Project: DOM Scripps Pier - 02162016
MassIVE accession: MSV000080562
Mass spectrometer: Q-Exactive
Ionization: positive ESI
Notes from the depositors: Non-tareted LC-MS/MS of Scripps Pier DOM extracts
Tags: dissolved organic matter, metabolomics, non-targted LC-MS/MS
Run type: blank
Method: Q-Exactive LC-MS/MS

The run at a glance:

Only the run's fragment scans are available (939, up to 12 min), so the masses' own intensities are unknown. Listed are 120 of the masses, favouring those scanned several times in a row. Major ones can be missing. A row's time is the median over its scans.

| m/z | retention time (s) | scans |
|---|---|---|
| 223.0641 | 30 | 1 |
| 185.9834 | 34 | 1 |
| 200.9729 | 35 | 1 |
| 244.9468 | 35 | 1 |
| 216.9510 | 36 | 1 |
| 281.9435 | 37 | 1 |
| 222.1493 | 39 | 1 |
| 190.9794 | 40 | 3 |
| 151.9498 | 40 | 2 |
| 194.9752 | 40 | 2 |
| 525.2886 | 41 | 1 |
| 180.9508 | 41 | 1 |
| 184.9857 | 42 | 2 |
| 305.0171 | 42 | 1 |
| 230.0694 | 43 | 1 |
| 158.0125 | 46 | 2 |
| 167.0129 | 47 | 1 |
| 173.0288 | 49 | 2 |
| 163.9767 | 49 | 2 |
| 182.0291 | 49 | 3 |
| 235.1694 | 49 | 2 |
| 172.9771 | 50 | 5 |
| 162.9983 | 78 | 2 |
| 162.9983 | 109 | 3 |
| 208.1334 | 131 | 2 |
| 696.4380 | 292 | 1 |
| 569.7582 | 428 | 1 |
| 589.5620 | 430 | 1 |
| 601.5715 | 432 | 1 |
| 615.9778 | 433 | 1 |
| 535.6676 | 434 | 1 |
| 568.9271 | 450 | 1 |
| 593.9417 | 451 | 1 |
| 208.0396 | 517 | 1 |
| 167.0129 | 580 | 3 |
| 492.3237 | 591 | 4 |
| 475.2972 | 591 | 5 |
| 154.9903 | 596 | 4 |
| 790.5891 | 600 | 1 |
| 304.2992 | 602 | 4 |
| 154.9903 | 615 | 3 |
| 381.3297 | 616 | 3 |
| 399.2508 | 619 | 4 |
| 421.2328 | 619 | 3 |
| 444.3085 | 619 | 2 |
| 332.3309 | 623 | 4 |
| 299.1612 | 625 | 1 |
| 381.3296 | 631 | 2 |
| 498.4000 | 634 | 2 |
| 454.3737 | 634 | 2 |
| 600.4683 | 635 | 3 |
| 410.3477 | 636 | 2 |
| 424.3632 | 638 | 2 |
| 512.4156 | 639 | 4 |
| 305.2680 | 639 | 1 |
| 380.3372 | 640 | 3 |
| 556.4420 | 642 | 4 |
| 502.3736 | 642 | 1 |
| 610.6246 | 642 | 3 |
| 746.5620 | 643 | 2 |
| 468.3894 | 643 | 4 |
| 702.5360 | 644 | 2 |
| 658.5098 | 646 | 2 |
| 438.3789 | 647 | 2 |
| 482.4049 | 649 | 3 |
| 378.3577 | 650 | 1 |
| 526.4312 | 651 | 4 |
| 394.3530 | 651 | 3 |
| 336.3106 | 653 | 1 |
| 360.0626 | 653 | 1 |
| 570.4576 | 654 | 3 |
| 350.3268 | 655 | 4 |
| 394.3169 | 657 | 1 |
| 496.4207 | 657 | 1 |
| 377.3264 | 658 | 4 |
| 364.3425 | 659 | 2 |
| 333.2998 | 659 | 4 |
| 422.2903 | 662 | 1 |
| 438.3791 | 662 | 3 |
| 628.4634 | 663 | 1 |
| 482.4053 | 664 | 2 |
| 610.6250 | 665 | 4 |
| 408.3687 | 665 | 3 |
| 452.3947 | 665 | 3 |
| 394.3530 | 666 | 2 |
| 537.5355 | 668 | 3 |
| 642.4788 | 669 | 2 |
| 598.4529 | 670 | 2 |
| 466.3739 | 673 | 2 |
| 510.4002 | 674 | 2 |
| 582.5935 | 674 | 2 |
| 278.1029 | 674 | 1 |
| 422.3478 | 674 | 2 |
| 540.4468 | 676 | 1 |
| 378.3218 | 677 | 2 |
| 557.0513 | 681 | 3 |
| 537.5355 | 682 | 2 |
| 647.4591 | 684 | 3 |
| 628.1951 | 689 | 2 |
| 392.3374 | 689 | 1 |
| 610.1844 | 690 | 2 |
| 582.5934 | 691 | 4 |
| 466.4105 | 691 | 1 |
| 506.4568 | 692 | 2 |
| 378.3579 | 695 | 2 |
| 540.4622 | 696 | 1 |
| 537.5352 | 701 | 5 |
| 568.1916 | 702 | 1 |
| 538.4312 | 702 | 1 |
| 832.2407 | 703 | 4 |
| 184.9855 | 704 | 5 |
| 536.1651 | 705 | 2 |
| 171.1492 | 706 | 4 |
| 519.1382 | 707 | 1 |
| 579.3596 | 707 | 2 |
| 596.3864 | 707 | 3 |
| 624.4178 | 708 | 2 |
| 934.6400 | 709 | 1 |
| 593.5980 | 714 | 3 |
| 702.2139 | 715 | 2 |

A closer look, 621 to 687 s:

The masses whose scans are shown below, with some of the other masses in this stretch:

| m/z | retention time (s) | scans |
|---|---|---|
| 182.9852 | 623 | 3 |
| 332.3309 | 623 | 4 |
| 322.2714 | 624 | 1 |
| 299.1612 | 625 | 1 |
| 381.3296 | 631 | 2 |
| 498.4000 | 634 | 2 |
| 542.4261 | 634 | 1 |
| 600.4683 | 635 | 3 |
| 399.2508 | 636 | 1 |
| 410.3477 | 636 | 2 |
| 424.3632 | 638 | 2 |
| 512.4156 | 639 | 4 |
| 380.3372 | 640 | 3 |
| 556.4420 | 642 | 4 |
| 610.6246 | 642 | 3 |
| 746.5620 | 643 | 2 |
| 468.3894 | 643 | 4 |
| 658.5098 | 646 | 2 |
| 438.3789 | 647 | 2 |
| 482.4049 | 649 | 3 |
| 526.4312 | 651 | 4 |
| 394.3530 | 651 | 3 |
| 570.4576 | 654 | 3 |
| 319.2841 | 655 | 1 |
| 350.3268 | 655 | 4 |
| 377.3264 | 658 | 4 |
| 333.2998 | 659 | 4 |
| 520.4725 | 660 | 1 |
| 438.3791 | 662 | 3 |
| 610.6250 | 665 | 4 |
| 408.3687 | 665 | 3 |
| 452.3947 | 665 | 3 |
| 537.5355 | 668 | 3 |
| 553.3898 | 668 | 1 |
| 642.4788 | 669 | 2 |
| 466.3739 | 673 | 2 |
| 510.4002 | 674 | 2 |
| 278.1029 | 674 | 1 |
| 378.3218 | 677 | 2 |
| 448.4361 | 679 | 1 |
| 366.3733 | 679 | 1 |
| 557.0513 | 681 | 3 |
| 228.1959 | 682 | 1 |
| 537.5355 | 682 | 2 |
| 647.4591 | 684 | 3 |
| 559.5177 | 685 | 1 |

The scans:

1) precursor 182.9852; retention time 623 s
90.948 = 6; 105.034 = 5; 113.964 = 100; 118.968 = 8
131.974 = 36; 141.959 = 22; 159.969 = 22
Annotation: Likely inorganic or metal-containing ion. Confidence 0.80.

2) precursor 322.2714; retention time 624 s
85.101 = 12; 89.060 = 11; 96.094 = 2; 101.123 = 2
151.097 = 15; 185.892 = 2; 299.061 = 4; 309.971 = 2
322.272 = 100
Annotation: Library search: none. No confident formula. By mass alone: 89.060 C4H9O2+, 85.101 C6H13+. Commonly read as 89.060 (polyethylene glycol unit), though other structures fit.

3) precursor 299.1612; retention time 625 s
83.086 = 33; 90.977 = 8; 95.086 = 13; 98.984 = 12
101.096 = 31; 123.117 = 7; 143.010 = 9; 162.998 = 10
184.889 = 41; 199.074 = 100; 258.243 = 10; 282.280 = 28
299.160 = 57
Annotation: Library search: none. No confident formula. By mass alone: 123.117 C9H15+, 95.086 C7H11+, 83.086 C6H11+.

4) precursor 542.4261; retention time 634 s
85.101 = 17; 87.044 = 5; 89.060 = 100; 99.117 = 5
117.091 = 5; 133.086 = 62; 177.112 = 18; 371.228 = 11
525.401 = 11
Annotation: Level 3: related to the [M+NH4]+ ion of Polidocanol, CCCCCCCCCCCCOCCOCCOCCOCCOCCOCCOCCOCCOCCO, with -C3H6O (-58.0419 Da). 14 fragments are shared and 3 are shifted. That gives C27H56O9 ([M+NH4]+). The scaffold is a hypothesis.
Peak formulas, by exact mass: 85.101 = C6H13+; 87.044 = C4H7O2+; 89.060 = C4H9O2+; 99.117 = C7H15+; 117.091 = C6H13O2+; 133.086 = C6H13O3+; 177.112 = C8H17O4+; 371.228 = C16H35O9+; 525.401 = C27H57O9+ (NH3 lost)

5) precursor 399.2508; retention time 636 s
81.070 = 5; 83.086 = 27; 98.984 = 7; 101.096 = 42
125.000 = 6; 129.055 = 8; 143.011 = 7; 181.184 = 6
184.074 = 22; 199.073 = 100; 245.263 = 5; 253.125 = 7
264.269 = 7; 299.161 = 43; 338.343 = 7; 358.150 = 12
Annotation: [M+H]+ of C18H39O7P. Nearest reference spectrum Tri(butoxyethyl)phosphate, CCCCOCCOP(=O)(OCCOCCCC)OCCOCCCC; the fit is partial, so an isomer is as likely. Class: Organic phosphoric acids and derivatives.
Peak formulas, by exact mass: 83.086 = C6H11+; 98.984 = H4O4P+; 101.096 = C6H13O+; 125.000 = C2H6O4P+; 143.011 = C2H8O5P+; 199.073 = C6H16O5P+; 299.161 = C12H28O6P+

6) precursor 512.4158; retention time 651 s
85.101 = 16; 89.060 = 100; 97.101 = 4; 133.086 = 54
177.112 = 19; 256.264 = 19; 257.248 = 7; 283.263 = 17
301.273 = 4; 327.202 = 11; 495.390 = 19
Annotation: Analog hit: Polidocanol | CCCCCCCCCCCCOCCOCCOCCOCCOCCOCCOCCOCCOCCO | [M+NH4]+ | delta -88.0524 | -C4H8O2. (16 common, 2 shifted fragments) So [M+NH4]+ of C26H54O8. The scaffold is a hypothesis.
Peak formulas, by exact mass: 85.101 = C6H13+; 89.060 = C4H9O2+; 97.101 = C7H13+; 133.086 = C6H13O3+; 177.112 = C8H17O4+; 257.248 = C16H33O2+; 327.202 = C14H31O8+; 495.390 = C26H55O8+ (NH3 lost)

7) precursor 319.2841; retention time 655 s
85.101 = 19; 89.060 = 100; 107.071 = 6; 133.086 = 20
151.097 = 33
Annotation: Level 2: Triethylene Glycol Monododecyl Ether | C18H38O4 | [M+H]+ | CCCCCCCCCCCCOCCOCCOCCO Chain isomers are possible.
Peak formulas, by exact mass: 85.101 = C6H13+; 107.071 = C4H11O3+; 151.097 = C6H15O4+

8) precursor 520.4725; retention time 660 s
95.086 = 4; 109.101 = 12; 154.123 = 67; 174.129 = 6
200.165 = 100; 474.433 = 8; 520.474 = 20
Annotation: C33H62NO3+; most likely C33H61NO3 as [M+H]+. No structure assigned. Confidence 0.90.
Peak formulas, by exact mass: 95.086 = C7H11+; 109.101 = C8H13+; 154.123 = C9H16NO+; 174.129 = C12H16N+; 200.165 = C11H22NO2+; 474.433 = C31H56NO2+ (C2H6O lost); 520.474 = C33H62NO3+ precursor

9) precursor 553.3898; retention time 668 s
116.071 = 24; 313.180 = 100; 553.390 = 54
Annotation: Best ion formula, uncertain: C32H55N2NaO2P+. A better scan would help confirm this. Confidence 0.73.

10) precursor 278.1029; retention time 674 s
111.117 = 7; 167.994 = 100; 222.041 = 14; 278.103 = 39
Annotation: C15H20NS2+; most likely C15H19NS2 as [M+H]+. No structure assigned. Confidence 0.85. Likely class: Benzothiazoles.
Peak formulas, by exact mass: 111.117 = C8H15+; 167.994 = C7H6NS2+; 222.041 = C11H12NS2+ (C4H8 lost); 278.103 = C15H20NS2+ precursor

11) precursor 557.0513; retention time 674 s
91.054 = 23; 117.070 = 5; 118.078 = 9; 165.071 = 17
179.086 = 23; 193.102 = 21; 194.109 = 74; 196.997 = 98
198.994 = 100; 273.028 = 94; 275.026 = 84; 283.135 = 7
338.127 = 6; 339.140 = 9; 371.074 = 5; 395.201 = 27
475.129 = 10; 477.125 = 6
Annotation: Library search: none. No confident formula. By mass alone: 117.070 C9H9+, 91.054 C7H7+. Commonly read as 91.054 (benzyl or tropylium), though other structures fit.

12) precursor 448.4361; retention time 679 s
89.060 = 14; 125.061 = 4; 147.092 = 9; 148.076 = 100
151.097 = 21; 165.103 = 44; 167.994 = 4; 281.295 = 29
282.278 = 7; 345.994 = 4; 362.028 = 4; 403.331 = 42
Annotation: Best ion formula, uncertain: C26H58NO4+.

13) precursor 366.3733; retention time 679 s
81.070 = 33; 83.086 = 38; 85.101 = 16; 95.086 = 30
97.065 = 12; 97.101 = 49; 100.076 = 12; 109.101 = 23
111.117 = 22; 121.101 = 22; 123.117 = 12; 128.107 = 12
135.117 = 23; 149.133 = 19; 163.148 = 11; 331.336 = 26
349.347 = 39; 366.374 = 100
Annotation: C24H48NO+; most likely C24H47NO as [M+H]+. No structure assigned. Confidence 0.93. Likely class: Fatty Acyls.
Peak formulas, by exact mass: 81.070 = C6H9+; 83.086 = C6H11+; 85.101 = C6H13+; 95.086 = C7H11+; 97.065 = C6H9O+; 97.101 = C7H13+; 100.076 = C5H10NO+; 109.101 = C8H13+; 111.117 = C8H15+; 121.101 = C9H13+; 123.117 = C9H15+; 128.107 = C7H14NO+; 135.117 = C10H15+; 149.133 = C11H17+; 163.148 = C12H19+; 331.336 = C24H43+ (H2O + NH3 lost); 349.347 = C24H45O+ (NH3 lost); 366.374 = C24H48NO+ precursor

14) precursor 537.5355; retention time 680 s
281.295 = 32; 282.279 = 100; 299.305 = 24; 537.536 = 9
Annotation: Likely N-[2-(hexadecanoylamino)ethyl]hexadecanamide, CCCCCCCCCCCCCCCC(=O)NCCNC(=O)CCCCCCCCCCCCCCC or a close isomer (C34H68N2O2, [M+H]+). Confidence 0.73. Likely class: Fatty Acyls.
Peak formulas, by exact mass: 281.295 = C18H37N2+; 282.279 = C18H36NO+; 299.305 = C18H39N2O+; 537.536 = C34H69N2O2+ precursor

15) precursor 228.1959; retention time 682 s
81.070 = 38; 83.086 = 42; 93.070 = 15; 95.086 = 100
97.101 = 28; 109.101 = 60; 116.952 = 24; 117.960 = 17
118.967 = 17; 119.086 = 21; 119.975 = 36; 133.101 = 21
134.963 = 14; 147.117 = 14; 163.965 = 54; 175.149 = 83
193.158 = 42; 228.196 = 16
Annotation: Composition C13H26NO2+; not identified further. Confidence 0.99.
Peak formulas, by exact mass: 81.070 = C6H9+; 83.086 = C6H11+; 93.070 = C7H9+; 95.086 = C7H11+; 97.101 = C7H13+; 109.101 = C8H13+; 119.086 = C9H11+; 133.101 = C10H13+; 147.117 = C11H15+; 175.149 = C13H19+ (2 H2O + NH3 lost); 193.158 = C13H21O+ (H2O + NH3 lost); 228.196 = C13H26NO2+ precursor

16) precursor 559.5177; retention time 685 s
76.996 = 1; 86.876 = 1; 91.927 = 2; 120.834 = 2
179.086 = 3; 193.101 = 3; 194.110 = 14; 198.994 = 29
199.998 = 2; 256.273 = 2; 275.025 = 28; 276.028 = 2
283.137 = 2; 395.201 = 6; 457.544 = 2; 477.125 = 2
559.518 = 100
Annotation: Comes out with scan 14, and together they fit one molecule, C34H68N2O2, as [M+H]+ there and [M+Na]+ here. That would make the ion C34H68N2NaO2+.

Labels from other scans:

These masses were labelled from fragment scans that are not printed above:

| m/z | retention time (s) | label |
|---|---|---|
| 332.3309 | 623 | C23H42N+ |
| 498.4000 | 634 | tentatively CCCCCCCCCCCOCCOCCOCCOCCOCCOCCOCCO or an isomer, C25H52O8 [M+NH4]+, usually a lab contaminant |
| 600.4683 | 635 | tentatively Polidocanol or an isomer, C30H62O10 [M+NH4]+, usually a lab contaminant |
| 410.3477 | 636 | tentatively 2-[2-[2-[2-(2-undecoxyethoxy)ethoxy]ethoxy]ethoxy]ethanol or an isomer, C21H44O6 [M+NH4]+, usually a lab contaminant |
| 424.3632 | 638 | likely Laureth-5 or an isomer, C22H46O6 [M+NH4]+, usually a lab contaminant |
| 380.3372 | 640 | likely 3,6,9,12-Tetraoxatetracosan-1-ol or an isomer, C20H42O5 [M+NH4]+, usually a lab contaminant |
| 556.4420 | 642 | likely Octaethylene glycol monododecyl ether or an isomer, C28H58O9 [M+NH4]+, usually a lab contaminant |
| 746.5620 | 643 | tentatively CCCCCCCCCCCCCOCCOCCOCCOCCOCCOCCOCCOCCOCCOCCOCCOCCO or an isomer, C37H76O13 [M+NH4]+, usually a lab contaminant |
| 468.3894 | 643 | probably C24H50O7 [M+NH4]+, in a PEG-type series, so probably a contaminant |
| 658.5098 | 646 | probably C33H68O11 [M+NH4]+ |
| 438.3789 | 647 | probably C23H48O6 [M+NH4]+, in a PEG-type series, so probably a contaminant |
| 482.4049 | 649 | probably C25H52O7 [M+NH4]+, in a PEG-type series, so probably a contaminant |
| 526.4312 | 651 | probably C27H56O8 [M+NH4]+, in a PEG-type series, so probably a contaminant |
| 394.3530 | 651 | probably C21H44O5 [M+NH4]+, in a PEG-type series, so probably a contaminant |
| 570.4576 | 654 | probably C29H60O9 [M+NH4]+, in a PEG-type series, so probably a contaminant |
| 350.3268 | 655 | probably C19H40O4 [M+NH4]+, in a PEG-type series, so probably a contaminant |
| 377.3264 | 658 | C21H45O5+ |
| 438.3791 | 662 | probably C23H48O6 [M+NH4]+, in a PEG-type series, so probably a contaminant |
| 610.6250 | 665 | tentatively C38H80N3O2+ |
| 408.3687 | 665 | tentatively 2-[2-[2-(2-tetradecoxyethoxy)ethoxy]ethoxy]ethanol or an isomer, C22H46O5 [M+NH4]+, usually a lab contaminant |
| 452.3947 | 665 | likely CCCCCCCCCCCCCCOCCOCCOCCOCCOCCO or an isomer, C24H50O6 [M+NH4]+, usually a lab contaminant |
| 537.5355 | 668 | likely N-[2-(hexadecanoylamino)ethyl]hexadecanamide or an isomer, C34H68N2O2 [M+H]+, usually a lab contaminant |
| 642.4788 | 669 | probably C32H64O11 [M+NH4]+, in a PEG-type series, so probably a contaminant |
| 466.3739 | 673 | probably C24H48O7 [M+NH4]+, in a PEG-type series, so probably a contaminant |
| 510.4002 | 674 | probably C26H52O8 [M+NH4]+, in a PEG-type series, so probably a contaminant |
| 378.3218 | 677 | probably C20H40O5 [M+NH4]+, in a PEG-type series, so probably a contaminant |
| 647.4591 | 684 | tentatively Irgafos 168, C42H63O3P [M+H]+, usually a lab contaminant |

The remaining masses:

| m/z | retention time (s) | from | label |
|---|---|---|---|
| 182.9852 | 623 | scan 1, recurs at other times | probably an inorganic or metal-containing ion (perhaps background, or a peak's tail) |
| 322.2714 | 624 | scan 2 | unknown |
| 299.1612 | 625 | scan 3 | unknown |
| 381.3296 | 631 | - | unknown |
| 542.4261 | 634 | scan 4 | probably C27H56O9 [M+NH4]+, in a PEG-type series, so probably a contaminant |
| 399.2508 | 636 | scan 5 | tentatively Tri(butoxyethyl)phosphate or an isomer, C18H39O7P [M+H]+, usually a lab contaminant |
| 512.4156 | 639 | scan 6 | probably C26H54O8 [M+NH4]+, in a PEG-type series, so probably a contaminant |
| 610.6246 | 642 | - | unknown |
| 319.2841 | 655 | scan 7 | putatively Triethylene Glycol Monododecyl Ether or an isomer, C18H38O4 [M+H]+, usually a lab contaminant |
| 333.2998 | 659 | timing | probably [M+H]+ of the molecule that gives 350.3268 (C19H40O4), in a PEG-type series, so probably a contaminant |
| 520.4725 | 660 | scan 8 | probably C33H61NO3 [M+H]+ |
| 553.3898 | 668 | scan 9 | tentatively C32H55N2NaO2P+ |
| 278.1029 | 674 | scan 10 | probably C15H19NS2 [M+H]+ |
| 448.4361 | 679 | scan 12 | tentatively C26H58NO4+ |
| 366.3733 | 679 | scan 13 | probably C24H47NO [M+H]+ |
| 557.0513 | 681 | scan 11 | unknown |
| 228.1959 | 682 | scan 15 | C13H26NO2+ |
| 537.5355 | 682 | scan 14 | likely N-[2-(hexadecanoylamino)ethyl]hexadecanamide or an isomer, C34H68N2O2 [M+H]+, usually a lab contaminant |
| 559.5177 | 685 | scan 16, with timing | probably [M+Na]+ of the molecule that gives 537.5355 (likely N-[2-(hexadecanoylamino)ethyl]hexadecanamide or an isomer), usually a lab contaminant |

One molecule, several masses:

- At 655 s, 2 masses probably come from one molecule, C19H40O4, in a PEG-type series, so probably a contaminant: 350.3268 [M+NH4]+ and 333.2998 [M+H]+.
- At 682 s, 2 masses probably come from one molecule, likely N-[2-(hexadecanoylamino)ethyl]hexadecanamide or an isomer (C34H68N2O2), usually a lab contaminant: 537.5355 [M+H]+ and 559.5177 [M+Na]+.